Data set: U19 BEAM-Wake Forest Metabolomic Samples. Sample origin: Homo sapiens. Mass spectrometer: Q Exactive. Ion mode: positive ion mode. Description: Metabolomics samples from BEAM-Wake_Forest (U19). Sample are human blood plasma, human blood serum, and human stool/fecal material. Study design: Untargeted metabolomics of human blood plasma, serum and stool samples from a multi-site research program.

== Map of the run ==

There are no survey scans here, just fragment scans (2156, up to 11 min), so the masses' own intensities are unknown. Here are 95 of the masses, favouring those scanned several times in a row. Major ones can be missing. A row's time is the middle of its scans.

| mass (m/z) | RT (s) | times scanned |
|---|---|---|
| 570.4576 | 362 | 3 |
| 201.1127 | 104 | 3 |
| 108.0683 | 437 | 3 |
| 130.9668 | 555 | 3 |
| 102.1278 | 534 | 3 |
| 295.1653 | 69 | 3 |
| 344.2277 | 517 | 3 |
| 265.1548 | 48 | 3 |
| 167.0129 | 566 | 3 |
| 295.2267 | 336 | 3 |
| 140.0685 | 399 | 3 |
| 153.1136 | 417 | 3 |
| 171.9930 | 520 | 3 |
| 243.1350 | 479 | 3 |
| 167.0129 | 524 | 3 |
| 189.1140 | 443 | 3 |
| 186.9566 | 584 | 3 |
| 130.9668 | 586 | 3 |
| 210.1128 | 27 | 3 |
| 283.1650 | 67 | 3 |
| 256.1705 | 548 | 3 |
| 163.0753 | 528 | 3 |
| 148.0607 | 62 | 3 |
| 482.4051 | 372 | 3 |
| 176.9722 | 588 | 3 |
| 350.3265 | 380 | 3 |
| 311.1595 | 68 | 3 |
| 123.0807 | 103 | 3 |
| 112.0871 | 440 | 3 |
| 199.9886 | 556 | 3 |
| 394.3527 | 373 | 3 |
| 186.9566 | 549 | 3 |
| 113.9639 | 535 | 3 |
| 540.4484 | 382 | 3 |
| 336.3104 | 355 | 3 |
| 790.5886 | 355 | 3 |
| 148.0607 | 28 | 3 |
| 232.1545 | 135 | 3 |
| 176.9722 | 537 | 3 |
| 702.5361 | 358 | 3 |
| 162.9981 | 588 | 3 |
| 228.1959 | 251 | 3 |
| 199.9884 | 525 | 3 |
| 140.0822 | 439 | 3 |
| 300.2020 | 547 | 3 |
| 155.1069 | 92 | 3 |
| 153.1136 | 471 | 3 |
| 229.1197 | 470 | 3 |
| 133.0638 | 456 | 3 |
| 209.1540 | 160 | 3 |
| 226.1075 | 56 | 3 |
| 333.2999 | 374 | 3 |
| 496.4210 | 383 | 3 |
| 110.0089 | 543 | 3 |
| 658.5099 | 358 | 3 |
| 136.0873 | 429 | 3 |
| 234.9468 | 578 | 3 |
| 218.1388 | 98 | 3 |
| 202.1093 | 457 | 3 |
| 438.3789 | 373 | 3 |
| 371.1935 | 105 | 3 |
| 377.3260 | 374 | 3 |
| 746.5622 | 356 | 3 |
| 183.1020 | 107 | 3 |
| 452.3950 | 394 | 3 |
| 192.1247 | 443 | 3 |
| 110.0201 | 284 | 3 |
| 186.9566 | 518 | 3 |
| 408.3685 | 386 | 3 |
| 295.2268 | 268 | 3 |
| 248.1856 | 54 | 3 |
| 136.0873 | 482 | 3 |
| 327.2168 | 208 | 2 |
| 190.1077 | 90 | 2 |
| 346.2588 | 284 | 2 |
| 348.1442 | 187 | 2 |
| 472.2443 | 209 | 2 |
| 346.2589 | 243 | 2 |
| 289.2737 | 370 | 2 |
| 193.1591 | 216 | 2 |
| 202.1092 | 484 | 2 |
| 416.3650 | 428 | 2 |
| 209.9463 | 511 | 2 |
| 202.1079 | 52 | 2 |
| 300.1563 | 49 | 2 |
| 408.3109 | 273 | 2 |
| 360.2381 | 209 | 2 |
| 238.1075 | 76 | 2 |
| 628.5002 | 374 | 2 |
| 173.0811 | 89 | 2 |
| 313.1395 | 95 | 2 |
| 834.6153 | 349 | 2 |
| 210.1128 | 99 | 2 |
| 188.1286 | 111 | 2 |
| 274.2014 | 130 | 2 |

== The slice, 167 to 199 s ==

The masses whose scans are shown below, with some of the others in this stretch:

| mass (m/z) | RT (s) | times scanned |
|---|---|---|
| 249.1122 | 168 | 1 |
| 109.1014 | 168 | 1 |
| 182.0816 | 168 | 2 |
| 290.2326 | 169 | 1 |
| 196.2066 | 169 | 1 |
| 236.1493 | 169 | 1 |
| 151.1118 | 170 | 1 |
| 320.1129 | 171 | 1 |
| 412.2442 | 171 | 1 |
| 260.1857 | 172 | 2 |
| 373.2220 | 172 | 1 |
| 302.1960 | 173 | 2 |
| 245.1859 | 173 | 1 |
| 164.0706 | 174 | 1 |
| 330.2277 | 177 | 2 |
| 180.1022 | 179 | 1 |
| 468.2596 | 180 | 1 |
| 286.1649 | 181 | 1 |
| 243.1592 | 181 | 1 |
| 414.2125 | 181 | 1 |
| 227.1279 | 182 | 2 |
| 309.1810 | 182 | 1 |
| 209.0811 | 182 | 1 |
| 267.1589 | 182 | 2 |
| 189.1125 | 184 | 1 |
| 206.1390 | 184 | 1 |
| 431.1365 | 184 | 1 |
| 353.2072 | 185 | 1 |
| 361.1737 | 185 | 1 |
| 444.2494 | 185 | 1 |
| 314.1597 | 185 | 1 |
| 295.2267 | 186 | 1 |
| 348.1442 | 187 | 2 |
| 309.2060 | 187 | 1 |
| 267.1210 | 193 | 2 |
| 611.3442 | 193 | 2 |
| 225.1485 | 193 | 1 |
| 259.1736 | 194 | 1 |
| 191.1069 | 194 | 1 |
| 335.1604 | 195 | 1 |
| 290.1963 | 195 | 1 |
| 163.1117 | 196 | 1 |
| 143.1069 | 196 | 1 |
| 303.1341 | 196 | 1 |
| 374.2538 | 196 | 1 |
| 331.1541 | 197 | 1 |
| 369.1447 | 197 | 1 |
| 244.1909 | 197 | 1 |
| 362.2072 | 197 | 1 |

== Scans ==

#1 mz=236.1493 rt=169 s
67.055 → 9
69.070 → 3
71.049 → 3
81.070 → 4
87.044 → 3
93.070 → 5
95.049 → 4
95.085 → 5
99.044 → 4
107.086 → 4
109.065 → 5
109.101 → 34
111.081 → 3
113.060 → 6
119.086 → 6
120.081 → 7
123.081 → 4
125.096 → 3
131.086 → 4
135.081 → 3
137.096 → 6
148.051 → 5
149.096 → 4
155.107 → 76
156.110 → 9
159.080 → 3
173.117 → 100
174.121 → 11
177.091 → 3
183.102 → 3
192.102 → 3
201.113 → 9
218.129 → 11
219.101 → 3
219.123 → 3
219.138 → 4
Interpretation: C10H22NO5+; most likely C10H18O5 as [M+NH4]+. No structure assigned. Confidence 0.97.
Assigned peaks: 201.113 C10H17O4+ (H2O + NH3 lost) | 173.117 C9H17O3+ (CH5NO2 lost) | 155.107 C9H15O2+ | 137.096 C9H13O+ | 123.081 C8H11O+ | 119.086 C9H11+ | 113.060 C6H9O2+ | 109.101 C8H13+ | 109.065 C7H9O+ | 107.086 C8H11+ | 99.044 C5H7O2+ | 95.085 C7H11+ | 95.049 C6H7O+ | 93.070 C7H9+ | 81.070 C6H9+ | 67.055 C5H7+
Possible structures for C10H18O5 [M+NH4]+ (probability): 2-Hydroxydecanedioic acid, O=C(O)CCCCCCCC(O)C(=O)O 0.32 | other 0.68

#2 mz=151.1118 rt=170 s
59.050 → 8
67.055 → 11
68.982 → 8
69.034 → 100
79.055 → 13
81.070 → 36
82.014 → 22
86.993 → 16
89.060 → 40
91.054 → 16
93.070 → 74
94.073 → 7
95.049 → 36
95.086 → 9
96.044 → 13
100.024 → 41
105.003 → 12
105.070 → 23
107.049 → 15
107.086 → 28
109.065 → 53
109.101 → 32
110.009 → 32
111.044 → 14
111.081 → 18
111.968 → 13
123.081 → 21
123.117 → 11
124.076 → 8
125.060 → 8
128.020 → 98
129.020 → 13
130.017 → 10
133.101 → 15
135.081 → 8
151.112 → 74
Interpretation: Composition C10H15O+; not identified further. Confidence 0.94.
Assigned peaks: 151.112 C10H15O+ precursor | 135.081 C9H11O+ (CH4 lost) | 133.101 C10H13+ (H2O lost) | 123.117 C9H15+ (CO lost) | 123.081 C8H11O+ (C2H4 lost) | 111.081 C7H11O+ (C3H4 lost) | 109.101 C8H13+ (C2H2O lost) | 109.065 C7H9O+ (C3H6 lost) | 107.086 C8H11+ (C2H4O lost) | 107.049 C7H7O+ (C3H8 lost) | 105.070 C8H9+ (C2H6O lost) | 95.086 C7H11+ (C3H4O lost) | 95.049 C6H7O+ (C4H8 lost) | 93.070 C7H9+ (C3H6O lost) | 91.054 C7H7+ (C3H8O lost) | 81.070 C6H9+ (C4H6O lost) | 79.055 C6H7+ (C4H8O lost) | 69.034 C4H5O+ (C6H10 lost) | 67.055 C5H7+ (C5H8O lost) | 59.050 C3H7O+ (C7H8 lost)

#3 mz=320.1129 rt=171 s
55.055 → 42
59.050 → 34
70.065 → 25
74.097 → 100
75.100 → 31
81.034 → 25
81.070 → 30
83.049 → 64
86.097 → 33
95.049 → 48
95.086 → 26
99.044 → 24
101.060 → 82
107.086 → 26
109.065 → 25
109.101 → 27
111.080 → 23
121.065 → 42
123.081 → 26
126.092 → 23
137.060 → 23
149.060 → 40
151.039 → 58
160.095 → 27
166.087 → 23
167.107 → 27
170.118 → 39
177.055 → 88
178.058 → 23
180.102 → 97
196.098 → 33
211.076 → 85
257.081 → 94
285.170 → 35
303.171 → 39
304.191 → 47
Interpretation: Ion formula probably C16H18NO6+. Confidence 0.78.
Assigned peaks: 257.081 C15H13O4+ (CH5NO2 lost) | 211.076 C14H11O2+ (C2H7NO4 lost) | 196.098 C10H14NO3+ (C6H4O3 lost) | 180.102 C10H14NO2+ (C6H4O4 lost) | 177.055 C10H9O3+ (C6H9NO3 lost) | 167.107 C10H15O2+ (C6H3NO4 lost) | 166.087 C9H12NO2+ (C7H6O4 lost) | 151.039 C8H7O3+ (C8H11NO3 lost) | 149.060 C9H9O2+ (C7H9NO4 lost) | 137.060 C8H9O2+ (C8H9NO4 lost) | 123.081 C8H11O+ (C8H7NO5 lost) | 121.065 C8H9O+ (C8H9NO5 lost) | 111.080 C7H11O+ | 109.101 C8H13+ | 109.065 C7H9O+ | 107.086 C8H11+ | 101.060 C5H9O2+ | 99.044 C5H7O2+ | 95.086 C7H11+ | 95.049 C6H7O+ | 83.049 C5H7O+ | 81.070 C6H9+ | 81.034 C5H5O+ | 59.050 C3H7O+ | 55.055 C4H7+

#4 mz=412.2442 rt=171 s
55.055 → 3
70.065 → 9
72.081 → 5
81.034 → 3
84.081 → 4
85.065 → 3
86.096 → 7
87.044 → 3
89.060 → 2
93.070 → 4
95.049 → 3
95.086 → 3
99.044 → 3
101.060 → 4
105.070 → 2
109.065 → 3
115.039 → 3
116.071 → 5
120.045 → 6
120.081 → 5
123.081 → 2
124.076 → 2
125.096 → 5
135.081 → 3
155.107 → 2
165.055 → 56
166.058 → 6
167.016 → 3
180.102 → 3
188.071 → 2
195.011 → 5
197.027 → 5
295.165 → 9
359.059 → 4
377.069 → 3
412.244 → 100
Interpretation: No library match. No confident formula. Low-mass fragments fit 125.096 C8H13O+, 120.081 C8H10N+, 116.071 C5H10NO2+, 101.060 C5H9O2+, 99.044 C5H7O2+, 95.049 C6H7O+, 93.070 C7H9+, 86.096 C5H12N+, 85.065 C5H9O+, 84.081 C5H10N+, 72.081 C4H10N+, 70.065 C4H8N+.

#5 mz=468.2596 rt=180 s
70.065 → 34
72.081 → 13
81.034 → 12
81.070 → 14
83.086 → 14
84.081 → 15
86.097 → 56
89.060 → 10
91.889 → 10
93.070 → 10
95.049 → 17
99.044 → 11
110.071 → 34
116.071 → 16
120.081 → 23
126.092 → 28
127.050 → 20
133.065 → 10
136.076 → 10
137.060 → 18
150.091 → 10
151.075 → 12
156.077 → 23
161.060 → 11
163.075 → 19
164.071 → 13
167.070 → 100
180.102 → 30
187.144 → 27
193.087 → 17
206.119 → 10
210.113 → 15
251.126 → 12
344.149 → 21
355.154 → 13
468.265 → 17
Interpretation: Composition C24H38NO8+; not identified further. This scan alone may not settle the call. Confidence 0.93.
Assigned peaks: 468.265 C24H38NO8+ precursor | 355.154 C21H23O5+ | 210.113 C11H16NO3+ | 206.119 C12H16NO2+ | 193.087 C11H13O3+ | 180.102 C10H14NO2+ | 167.070 C9H11O3+ | 164.071 C9H10NO2+ | 163.075 C10H11O2+ | 161.060 C10H9O2+ | 151.075 C9H11O2+ | 150.091 C9H12NO+ | 137.060 C8H9O2+ | 133.065 C9H9O+ | 99.044 C5H7O2+ | 95.049 C6H7O+ | 93.070 C7H9+ | 89.060 C4H9O2+ | 83.086 C6H11+ | 81.070 C6H9+ | 81.034 C5H5O+

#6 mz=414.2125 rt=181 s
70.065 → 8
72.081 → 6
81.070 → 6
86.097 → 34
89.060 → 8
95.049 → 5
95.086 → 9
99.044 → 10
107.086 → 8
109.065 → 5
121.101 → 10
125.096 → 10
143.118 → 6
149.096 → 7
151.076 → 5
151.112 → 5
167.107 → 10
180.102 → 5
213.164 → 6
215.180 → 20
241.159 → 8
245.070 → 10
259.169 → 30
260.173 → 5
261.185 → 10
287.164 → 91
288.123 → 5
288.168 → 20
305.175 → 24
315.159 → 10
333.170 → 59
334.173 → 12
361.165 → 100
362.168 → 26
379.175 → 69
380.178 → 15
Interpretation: Composition C20H32NO8+; not identified further. Confidence 0.96.
Assigned peaks: 379.175 C20H27O7+ (H2O + NH3 lost) | 361.165 C20H25O6+ (2 H2O + NH3 lost) | 333.170 C19H25O5+ | 315.159 C19H23O4+ | 305.175 C18H25O4+ (C2H7NO4 lost) | 287.164 C18H23O3+ | 261.185 C17H25O2+ (C3H7NO6 lost) | 259.169 C17H23O2+ (C3H9NO6 lost) | 241.159 C17H21O+ | 215.180 C16H23+ (C4H9NO8 lost) | 213.164 C16H21+ | 180.102 C10H14NO2+ | 167.107 C10H15O2+ | 151.112 C10H15O+ | 151.076 C9H11O2+ | 149.096 C10H13O+ | 125.096 C8H13O+ | 121.101 C9H13+ | 109.065 C7H9O+ | 107.086 C8H11+ | 99.044 C5H7O2+ | 95.086 C7H11+ | 95.049 C6H7O+ | 89.060 C4H9O2+ | 81.070 C6H9+

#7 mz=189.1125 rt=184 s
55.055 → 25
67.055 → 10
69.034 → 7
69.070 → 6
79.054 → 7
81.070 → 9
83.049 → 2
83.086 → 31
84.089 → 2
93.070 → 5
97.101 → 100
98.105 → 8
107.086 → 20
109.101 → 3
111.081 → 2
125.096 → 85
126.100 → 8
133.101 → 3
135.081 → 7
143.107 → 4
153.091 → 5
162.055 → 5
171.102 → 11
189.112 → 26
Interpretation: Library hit: Azelaic acid; C9H16O4; [M+H]+; C(=O)(O)CCCCCCCC(=O)O. Compound class: Lipids and lipid-like molecules / Fatty Acyls.
Assigned peaks: 189.112 C9H17O4+ precursor | 171.102 C9H15O3+ (H2O lost) | 153.091 C9H13O2+ (2 H2O lost) | 143.107 C8H15O2+ (CH2O2 lost) | 135.081 C9H11O+ (3 H2O lost) | 125.096 C8H13O+ (CH2O2 + H2O lost) | 111.081 C7H11O+ (C2H6O3 lost) | 109.101 C8H13+ (CH4O4 lost) | 107.086 C8H11+ | 97.101 C7H13+ (C2H4O4 lost) | 93.070 C7H9+ | 83.086 C6H11+ (C3H6O4 lost) | 83.049 C5H7O+ (C4H10O3 lost) | 81.070 C6H9+ (C3H8O4 lost) | 79.054 C6H7+ | 69.070 C5H9+ (C4H8O4 lost) | 69.034 C4H5O+ (C5H12O3 lost) | 67.055 C5H7+ (C4H10O4 lost) | 55.055 C4H7+ (C5H10O4 lost)

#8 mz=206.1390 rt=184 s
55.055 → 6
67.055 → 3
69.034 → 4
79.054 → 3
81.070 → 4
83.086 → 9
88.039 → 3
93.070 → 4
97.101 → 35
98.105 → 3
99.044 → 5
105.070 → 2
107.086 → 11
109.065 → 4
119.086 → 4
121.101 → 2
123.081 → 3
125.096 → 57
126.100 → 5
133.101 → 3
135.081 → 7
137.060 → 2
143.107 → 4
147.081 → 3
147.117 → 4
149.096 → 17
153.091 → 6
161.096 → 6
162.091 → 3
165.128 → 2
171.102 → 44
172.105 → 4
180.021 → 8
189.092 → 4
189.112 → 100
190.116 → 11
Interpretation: Elutes with scan 7, and together they fit one molecule, C9H16O4, as [M+H]+ there and [M+NH4]+ here. The ion is then C9H20NO4+.
Assigned peaks: 189.112 C9H17O4+ (NH3 lost) | 171.102 C9H15O3+ (H2O + NH3 lost) | 153.091 C9H13O2+ (2 H2O + NH3 lost) | 143.107 C8H15O2+ (CH5NO2 lost) | 135.081 C9H11O+ | 125.096 C8H13O+ | 109.065 C7H9O+ | 107.086 C8H11+ | 99.044 C5H7O2+ | 97.101 C7H13+ (C2H7NO4 lost) | 93.070 C7H9+ | 83.086 C6H11+ (C3H9NO4 lost) | 69.034 C4H5O+ | 55.055 C4H7+ (C5H13NO4 lost)
Possible structures for C9H16O4 [M+NH4]+ (probability): Azelaic acid, O=C(O)CCCCCCCC(=O)O 0.24 | other 0.76

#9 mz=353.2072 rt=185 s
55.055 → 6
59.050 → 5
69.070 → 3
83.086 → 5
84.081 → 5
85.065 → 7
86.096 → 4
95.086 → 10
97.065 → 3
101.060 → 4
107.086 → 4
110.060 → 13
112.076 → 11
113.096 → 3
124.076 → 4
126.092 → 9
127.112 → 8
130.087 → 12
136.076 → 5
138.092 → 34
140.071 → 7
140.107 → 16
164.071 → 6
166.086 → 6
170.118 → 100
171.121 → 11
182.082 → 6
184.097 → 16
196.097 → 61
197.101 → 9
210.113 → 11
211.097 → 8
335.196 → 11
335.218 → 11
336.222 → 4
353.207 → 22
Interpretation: C18H29N2O5+; most likely C18H28N2O5 as [M+H]+. No structure assigned. Confidence 0.75.
Assigned peaks: 353.207 C18H29N2O5+ precursor | 211.097 C11H15O4+ (C7H14N2O lost) | 210.113 C11H16NO3+ (C7H13NO2 lost) | 196.097 C10H14NO3+ (C8H15NO2 lost) | 184.097 C9H14NO3+ (C9H15NO2 lost) | 182.082 C9H12NO3+ (C9H17NO2 lost) | 170.118 C9H16NO2+ (C9H13NO3 lost) | 166.086 C9H12NO2+ (C9H17NO3 lost) | 164.071 C9H10NO2+ (C9H19NO3 lost) | 140.107 C8H14NO+ | 140.071 C7H10NO2+ | 138.092 C8H12NO+ | 136.076 C8H10NO+ | 130.087 C6H12NO2+ | 127.112 C8H15O+ | 126.092 C7H12NO+ | 112.076 C6H10NO+ | 110.060 C6H8NO+ | 101.060 C5H9O2+ | 95.086 C7H11+ | 85.065 C5H9O+ | 84.081 C5H10N+ | 83.086 C6H11+ | 59.050 C3H7O+ | 55.055 C4H7+

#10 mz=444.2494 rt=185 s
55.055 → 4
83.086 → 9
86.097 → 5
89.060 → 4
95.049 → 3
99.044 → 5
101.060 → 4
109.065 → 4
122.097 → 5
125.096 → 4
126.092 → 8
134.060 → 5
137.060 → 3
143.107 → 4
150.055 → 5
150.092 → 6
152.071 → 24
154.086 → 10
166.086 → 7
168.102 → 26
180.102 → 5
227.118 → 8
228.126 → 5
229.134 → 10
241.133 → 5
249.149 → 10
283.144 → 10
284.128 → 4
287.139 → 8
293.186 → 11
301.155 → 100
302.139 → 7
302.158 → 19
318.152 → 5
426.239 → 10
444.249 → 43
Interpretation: C24H34N3O5+; most likely C24H33N3O5 as [M+H]+. No structure assigned. Confidence 0.87. Likely class: Tetrapyrroles and derivatives.
Assigned peaks: 444.249 C24H34N3O5+ precursor | 426.239 C24H32N3O4+ (H2O lost) | 302.139 C17H20NO4+ (C7H14N2O lost) | 301.155 C17H21N2O3+ (C7H13NO2 lost) | 293.186 C16H25N2O3+ (C8H9NO2 lost) | 287.139 C16H19N2O3+ (C8H15NO2 lost) | 283.144 C17H19N2O2+ (C7H15NO3 lost) | 249.149 C15H21O3+ (C9H13N3O2 lost) | 229.134 C14H17N2O+ | 227.118 C14H15N2O+ | 180.102 C10H14NO2+ | 168.102 C9H14NO2+ | 166.086 C9H12NO2+ | 154.086 C8H12NO2+ | 152.071 C8H10NO2+ | 150.092 C9H12NO+ | 150.055 C8H8NO2+ | 143.107 C8H15O2+ | 134.060 C8H8NO+ | 126.092 C7H12NO+ | 125.096 C8H13O+ | 122.097 C8H12N+ | 99.044 C5H7O2+ | 86.097 C5H12N+ | 83.086 C6H11+ | 55.055 C4H7+

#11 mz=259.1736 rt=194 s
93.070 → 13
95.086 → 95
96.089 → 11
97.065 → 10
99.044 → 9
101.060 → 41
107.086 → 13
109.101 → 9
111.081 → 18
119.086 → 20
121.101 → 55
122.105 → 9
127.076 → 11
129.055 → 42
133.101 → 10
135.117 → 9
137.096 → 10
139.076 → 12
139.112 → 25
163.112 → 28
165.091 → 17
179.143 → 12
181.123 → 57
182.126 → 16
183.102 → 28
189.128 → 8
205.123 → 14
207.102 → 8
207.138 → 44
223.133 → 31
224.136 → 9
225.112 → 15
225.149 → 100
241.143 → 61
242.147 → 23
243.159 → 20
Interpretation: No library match. No confident formula. Low-mass fragments fit 139.112 C9H15O+, 127.076 C7H11O2+, 111.081 C7H11O+, 109.101 C8H13+, 101.060 C5H9O2+, 99.044 C5H7O2+, 97.065 C6H9O+, 95.086 C7H11+.

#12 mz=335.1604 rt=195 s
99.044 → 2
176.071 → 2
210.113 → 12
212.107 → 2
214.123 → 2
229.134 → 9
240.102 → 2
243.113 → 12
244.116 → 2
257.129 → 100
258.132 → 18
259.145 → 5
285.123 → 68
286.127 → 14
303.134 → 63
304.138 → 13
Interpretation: C17H23N2O5+; most likely C17H22N2O5 as [M+H]+. No structure assigned. Confidence 0.99.
Assigned peaks: 303.134 C16H19N2O4+ (CH4O lost) | 285.123 C16H17N2O3+ | 259.145 C15H19N2O2+ (C2H4O3 lost) | 257.129 C15H17N2O2+ (C2H6O3 lost) | 243.113 C14H15N2O2+ (C3H8O3 lost) | 229.134 C14H17N2O+ (C3H6O4 lost) | 210.113 C11H16NO3+ (C6H7NO2 lost)

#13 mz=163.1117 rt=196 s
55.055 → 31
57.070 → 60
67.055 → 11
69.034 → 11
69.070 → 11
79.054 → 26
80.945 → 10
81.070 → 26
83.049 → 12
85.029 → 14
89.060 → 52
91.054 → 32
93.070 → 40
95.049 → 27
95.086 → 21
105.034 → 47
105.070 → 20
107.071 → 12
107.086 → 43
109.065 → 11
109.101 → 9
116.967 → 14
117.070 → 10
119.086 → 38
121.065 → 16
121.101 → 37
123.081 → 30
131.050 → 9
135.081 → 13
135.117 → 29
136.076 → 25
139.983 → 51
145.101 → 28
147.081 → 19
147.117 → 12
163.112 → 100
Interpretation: Composition C11H15O+; not identified further. Confidence 1.00.
Assigned peaks: 163.112 C11H15O+ precursor | 147.081 C10H11O+ (CH4 lost) | 145.101 C11H13+ (H2O lost) | 135.117 C10H15+ (CO lost) | 135.081 C9H11O+ (C2H4 lost) | 123.081 C8H11O+ (C3H4 lost) | 121.101 C9H13+ (C2H2O lost) | 121.065 C8H9O+ (C3H6 lost) | 119.086 C9H11+ (C2H4O lost) | 117.070 C9H9+ (C2H6O lost) | 109.101 C8H13+ (C3H2O lost) | 109.065 C7H9O+ (C4H6 lost) | 107.086 C8H11+ (C3H4O lost) | 105.070 C8H9+ (C3H6O lost) | 105.034 C7H5O+ (C4H10 lost) | 95.086 C7H11+ (C4H4O lost) | 95.049 C6H7O+ (C5H8 lost) | 93.070 C7H9+ (C4H6O lost) | 91.054 C7H7+ (C4H8O lost) | 83.049 C5H7O+ (C6H8 lost) | 81.070 C6H9+ (C5H6O lost) | 79.054 C6H7+ (C5H8O lost) | 69.070 C5H9+ (C6H6O lost) | 69.034 C4H5O+ (C7H10 lost) | 67.055 C5H7+ (C6H8O lost) | 57.070 C4H9+ (C7H6O lost) | 55.055 C4H7+ (C7H8O lost)

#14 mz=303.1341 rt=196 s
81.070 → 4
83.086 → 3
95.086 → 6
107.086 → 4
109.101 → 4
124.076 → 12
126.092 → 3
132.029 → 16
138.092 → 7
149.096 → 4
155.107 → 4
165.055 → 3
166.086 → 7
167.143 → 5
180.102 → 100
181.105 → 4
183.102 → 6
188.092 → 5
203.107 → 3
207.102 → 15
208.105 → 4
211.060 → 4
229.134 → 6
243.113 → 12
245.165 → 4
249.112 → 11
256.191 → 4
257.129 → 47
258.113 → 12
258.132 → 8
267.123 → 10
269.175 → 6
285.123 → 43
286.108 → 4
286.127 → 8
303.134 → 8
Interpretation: Composition C16H19N2O4+; not identified further. Confidence 0.99.
Assigned peaks: 303.134 C16H19N2O4+ precursor | 285.123 C16H17N2O3+ (H2O lost) | 258.113 C15H16NO3+ (CH3NO lost) | 257.129 C15H17N2O2+ (CH2O2 lost) | 249.112 C14H17O4+ (C2H2N2 lost) | 243.113 C14H15N2O2+ (C2H4O2 lost) | 229.134 C14H17N2O+ (C2H2O3 lost) | 207.102 C12H15O3+ (C4H4N2O lost) | 188.092 C8H14NO4+ (C8H5N lost) | 183.102 C10H15O3+ (C6H4N2O lost) | 180.102 C10H14NO2+ (C6H5NO2 lost) | 166.086 C9H12NO2+ (C7H7NO2 lost) | 149.096 C10H13O+ (C6H6N2O3 lost) | 138.092 C8H12NO+ (C8H7NO3 lost) | 132.029 C4H6NO4+ (C12H13N lost) | 124.076 C7H10NO+ (C9H9NO3 lost) | 107.086 C8H11+ (C8H8N2O4 lost) | 95.086 C7H11+

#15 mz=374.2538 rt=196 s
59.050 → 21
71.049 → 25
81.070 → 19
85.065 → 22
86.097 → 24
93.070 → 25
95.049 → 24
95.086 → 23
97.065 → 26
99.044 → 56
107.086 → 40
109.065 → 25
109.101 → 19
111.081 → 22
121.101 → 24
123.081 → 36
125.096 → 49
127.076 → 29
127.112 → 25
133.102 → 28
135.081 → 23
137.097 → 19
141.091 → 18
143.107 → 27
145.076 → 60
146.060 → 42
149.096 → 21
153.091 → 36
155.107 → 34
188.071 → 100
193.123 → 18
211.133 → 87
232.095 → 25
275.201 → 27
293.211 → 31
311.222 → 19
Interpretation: Composition C19H36NO6+; not identified further. Confidence 0.93.
Assigned peaks: 311.222 C18H31O4+ (CH5NO2 lost) | 293.211 C18H29O3+ | 275.201 C18H27O2+ | 211.133 C12H19O3+ (C7H17NO3 lost) | 193.123 C12H17O2+ | 188.071 C11H10NO2+ | 155.107 C9H15O2+ | 153.091 C9H13O2+ | 149.096 C10H13O+ | 143.107 C8H15O2+ | 141.091 C8H13O2+ | 137.097 C9H13O+ | 135.081 C9H11O+ | 133.102 C10H13+ | 127.112 C8H15O+ | 127.076 C7H11O2+ | 125.096 C8H13O+ | 123.081 C8H11O+ | 121.101 C9H13+ | 111.081 C7H11O+ | 109.101 C8H13+ | 109.065 C7H9O+ | 107.086 C8H11+ | 99.044 C5H7O2+ | 97.065 C6H9O+ | 95.086 C7H11+ | 95.049 C6H7O+ | 93.070 C7H9+ | 85.065 C5H9O+ | 81.070 C6H9+ | 71.049 C4H7O+ | 59.050 C3H7O+

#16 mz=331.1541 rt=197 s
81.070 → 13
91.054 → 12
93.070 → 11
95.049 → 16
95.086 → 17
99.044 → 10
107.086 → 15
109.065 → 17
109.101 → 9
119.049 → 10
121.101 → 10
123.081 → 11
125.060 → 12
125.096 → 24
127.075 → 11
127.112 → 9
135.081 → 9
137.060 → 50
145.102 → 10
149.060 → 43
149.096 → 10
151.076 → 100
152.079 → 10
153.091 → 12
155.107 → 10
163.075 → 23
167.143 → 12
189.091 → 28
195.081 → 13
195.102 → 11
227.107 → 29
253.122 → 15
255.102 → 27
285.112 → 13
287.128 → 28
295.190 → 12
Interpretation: Composition C19H23O5+; not identified further. Confidence 1.00.
Assigned peaks: 287.128 C17H19O4+ (C2H4O lost) | 285.112 C17H17O4+ (C2H6O lost) | 255.102 C16H15O3+ (C3H8O2 lost) | 253.122 C17H17O2+ (C2H6O3 lost) | 227.107 C15H15O2+ (C4H8O3 lost) | 195.102 C11H15O3+ (C8H8O2 lost) | 195.081 C14H11O+ (C5H12O4 lost) | 189.091 C12H13O2+ (C7H10O3 lost) | 167.143 C11H19O+ (C8H4O4 lost) | 163.075 C10H11O2+ (C9H12O3 lost) | 155.107 C9H15O2+ (C10H8O3 lost) | 153.091 C9H13O2+ (C10H10O3 lost) | 151.076 C9H11O2+ (C10H12O3 lost) | 149.096 C10H13O+ (C9H10O4 lost) | 149.060 C9H9O2+ (C10H14O3 lost) | 145.102 C11H13+ (C8H10O5 lost) | 137.060 C8H9O2+ (C11H14O3 lost) | 135.081 C9H11O+ (C10H12O4 lost) | 127.112 C8H15O+ | 127.075 C7H11O2+ | 125.096 C8H13O+ | 125.060 C7H9O2+ | 123.081 C8H11O+ | 121.101 C9H13+ | 119.049 C8H7O+ | 109.101 C8H13+ | 109.065 C7H9O+ | 107.086 C8H11+ | 99.044 C5H7O2+ | 95.086 C7H11+ | 95.049 C6H7O+ | 93.070 C7H9+ | 91.054 C7H7+ | 81.070 C6H9+

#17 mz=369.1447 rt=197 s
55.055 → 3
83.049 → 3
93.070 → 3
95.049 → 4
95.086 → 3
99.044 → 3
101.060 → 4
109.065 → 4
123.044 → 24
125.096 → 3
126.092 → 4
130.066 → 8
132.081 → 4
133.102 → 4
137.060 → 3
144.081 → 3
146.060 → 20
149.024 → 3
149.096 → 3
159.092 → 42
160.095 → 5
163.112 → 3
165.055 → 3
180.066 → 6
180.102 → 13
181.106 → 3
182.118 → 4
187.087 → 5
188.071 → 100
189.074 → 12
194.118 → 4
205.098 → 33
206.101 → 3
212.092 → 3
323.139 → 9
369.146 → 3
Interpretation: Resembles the [M+H]+ spectrum of a known compound (O=C(CCc1ccccc1)NC(Cc1c[nH]c2ccccc12)C(=O)O, m/z 337.1547); the precursor differs by +O2. (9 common, 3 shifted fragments) Ion C20H21N2O5+, neutral C20H20N2O5. The formula is firmer than the structure.
Assigned peaks: 369.146 C20H21N2O5+ precursor | 323.139 C19H19N2O3+ (CH2O2 lost) | 205.098 C11H13N2O2+ (C9H8O3 lost) | 188.071 C11H10NO2+ (C9H11NO3 lost) | 187.087 C11H11N2O+ (C9H10O4 lost) | 165.055 C9H9O3+ | 159.092 C10H11N2+ | 146.060 C9H8NO+ | 144.081 C10H10N+ | 137.060 C8H9O2+ | 132.081 C9H10N+ | 130.066 C9H8N+ | 123.044 C7H7O2+

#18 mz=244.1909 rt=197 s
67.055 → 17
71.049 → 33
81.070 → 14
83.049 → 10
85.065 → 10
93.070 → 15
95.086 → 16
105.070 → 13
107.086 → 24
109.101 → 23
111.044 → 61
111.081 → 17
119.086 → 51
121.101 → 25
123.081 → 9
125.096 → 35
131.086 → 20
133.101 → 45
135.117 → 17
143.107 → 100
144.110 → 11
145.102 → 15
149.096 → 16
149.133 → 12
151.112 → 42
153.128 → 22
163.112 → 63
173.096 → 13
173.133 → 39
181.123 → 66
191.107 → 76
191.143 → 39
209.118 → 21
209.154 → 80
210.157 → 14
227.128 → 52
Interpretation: C13H26NO3+; most likely C13H22O3 as [M+NH4]+. No structure assigned. Confidence 0.95.
Assigned peaks: 209.154 C13H21O2+ (H2O + NH3 lost) | 191.143 C13H19O+ (2 H2O + NH3 lost) | 181.123 C11H17O2+ | 173.133 C13H17+ | 163.112 C11H15O+ | 153.128 C10H17O+ (C3H9NO2 lost) | 151.112 C10H15O+ | 149.133 C11H17+ | 149.096 C10H13O+ | 145.102 C11H13+ | 143.107 C8H15O2+ (C5H11NO lost) | 135.117 C10H15+ | 133.101 C10H13+ | 131.086 C10H11+ | 125.096 C8H13O+ (C5H13NO2 lost) | 123.081 C8H11O+ | 121.101 C9H13+ | 119.086 C9H11+ | 111.081 C7H11O+ (C6H15NO2 lost) | 111.044 C6H7O2+ | 109.101 C8H13+ (C5H13NO3 lost) | 107.086 C8H11+ | 105.070 C8H9+ | 95.086 C7H11+ (C6H15NO3 lost) | 93.070 C7H9+ | 85.065 C5H9O+ (C8H17NO2 lost) | 83.049 C5H7O+ (C8H19NO2 lost) | 81.070 C6H9+ (C7H17NO3 lost) | 71.049 C4H7O+ (C9H19NO2 lost) | 67.055 C5H7+ (C8H19NO3 lost)

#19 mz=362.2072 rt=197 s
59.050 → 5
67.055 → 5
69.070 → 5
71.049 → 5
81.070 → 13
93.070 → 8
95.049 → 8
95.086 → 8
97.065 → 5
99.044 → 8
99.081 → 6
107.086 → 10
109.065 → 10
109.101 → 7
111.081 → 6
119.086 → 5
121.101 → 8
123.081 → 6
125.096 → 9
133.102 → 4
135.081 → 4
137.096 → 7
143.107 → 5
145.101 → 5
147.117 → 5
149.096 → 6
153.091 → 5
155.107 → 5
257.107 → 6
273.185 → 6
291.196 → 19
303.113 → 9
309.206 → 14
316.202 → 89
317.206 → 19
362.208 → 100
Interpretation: Composition C19H28N3O4+; not identified further. This ion alone may not settle the call. Confidence 0.92.
Assigned peaks: 362.208 C19H28N3O4+ precursor | 316.202 C18H26N3O2+ (CH2O2 lost) | 291.196 C18H27O3+ (CHN3O lost) | 273.185 C18H25O2+ (CH3N3O2 lost) | 155.107 C9H15O2+ | 153.091 C9H13O2+ | 149.096 C10H13O+ | 147.117 C11H15+ | 145.101 C11H13+ | 143.107 C8H15O2+ | 137.096 C9H13O+ | 135.081 C9H11O+ | 133.102 C10H13+ | 125.096 C8H13O+ | 123.081 C8H11O+ | 121.101 C9H13+ | 119.086 C9H11+ | 111.081 C7H11O+ | 109.101 C8H13+ | 109.065 C7H9O+ | 107.086 C8H11+ | 99.081 C6H11O+ | 99.044 C5H7O2+ | 97.065 C6H9O+ | 95.086 C7H11+ | 95.049 C6H7O+ | 93.070 C7H9+ | 81.070 C6H9+ | 71.049 C4H7O+ | 69.070 C5H9+ | 67.055 C5H7+ | 59.050 C3H7O+

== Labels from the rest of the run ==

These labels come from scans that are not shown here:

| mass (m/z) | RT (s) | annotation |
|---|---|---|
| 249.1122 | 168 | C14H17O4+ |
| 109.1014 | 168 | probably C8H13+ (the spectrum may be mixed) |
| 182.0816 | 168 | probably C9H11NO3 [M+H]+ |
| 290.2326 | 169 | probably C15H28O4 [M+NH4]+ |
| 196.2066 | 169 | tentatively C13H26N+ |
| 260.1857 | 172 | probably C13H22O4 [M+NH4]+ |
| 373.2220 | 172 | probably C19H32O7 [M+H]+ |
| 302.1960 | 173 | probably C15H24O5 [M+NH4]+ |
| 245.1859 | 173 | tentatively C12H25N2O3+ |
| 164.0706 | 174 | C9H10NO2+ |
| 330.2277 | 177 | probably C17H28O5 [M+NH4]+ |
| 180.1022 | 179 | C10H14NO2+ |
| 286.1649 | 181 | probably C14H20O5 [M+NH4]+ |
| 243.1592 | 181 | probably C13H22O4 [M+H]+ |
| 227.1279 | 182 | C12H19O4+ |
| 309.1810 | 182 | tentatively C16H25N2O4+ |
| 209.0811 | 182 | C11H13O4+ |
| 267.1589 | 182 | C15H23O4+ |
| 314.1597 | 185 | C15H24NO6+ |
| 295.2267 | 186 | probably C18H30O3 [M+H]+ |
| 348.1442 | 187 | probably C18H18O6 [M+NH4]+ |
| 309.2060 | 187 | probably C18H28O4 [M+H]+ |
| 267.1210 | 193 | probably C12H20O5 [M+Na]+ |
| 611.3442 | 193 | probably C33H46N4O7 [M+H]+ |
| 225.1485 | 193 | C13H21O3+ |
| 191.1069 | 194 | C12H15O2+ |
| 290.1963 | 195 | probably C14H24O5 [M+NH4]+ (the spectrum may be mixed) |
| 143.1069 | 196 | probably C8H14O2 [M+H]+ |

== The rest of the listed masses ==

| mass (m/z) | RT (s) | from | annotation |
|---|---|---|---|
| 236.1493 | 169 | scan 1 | probably C10H18O5 [M+NH4]+ |
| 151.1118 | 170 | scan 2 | C10H15O+ |
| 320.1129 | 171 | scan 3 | tentatively C16H18NO6+ |
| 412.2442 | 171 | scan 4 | unassigned |
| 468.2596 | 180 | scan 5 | probably C24H38NO8+ |
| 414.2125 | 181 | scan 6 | C20H32NO8+ |
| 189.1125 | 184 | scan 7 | putatively Azelaic acid, C9H16O4 [M+H]+ |
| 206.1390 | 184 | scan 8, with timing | probably [M+NH4]+ of the molecule that gives 189.1125 (putatively Azelaic acid) |
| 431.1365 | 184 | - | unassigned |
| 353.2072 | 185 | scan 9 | probably C18H28N2O5 [M+H]+ |
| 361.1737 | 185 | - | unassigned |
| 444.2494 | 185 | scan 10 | probably C24H33N3O5 [M+H]+ |
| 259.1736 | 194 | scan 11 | unassigned |
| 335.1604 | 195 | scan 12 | probably C17H22N2O5 [M+H]+ |
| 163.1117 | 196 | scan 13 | C11H15O+ |
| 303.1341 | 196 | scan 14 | C16H19N2O4+ |
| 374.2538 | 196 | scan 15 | C19H36NO6+ |
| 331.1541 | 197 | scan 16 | C19H23O5+ |
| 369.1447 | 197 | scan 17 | probably C20H20N2O5 [M+H]+ |
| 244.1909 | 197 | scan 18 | probably C13H22O3 [M+NH4]+ |
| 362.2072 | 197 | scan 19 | probably C19H28N3O4+ |

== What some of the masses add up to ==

- At 184 s, 2 masses probably come from one molecule, putatively Azelaic acid (C9H16O4): 189.1125 [M+H]+ and 206.1390 [M+NH4]+.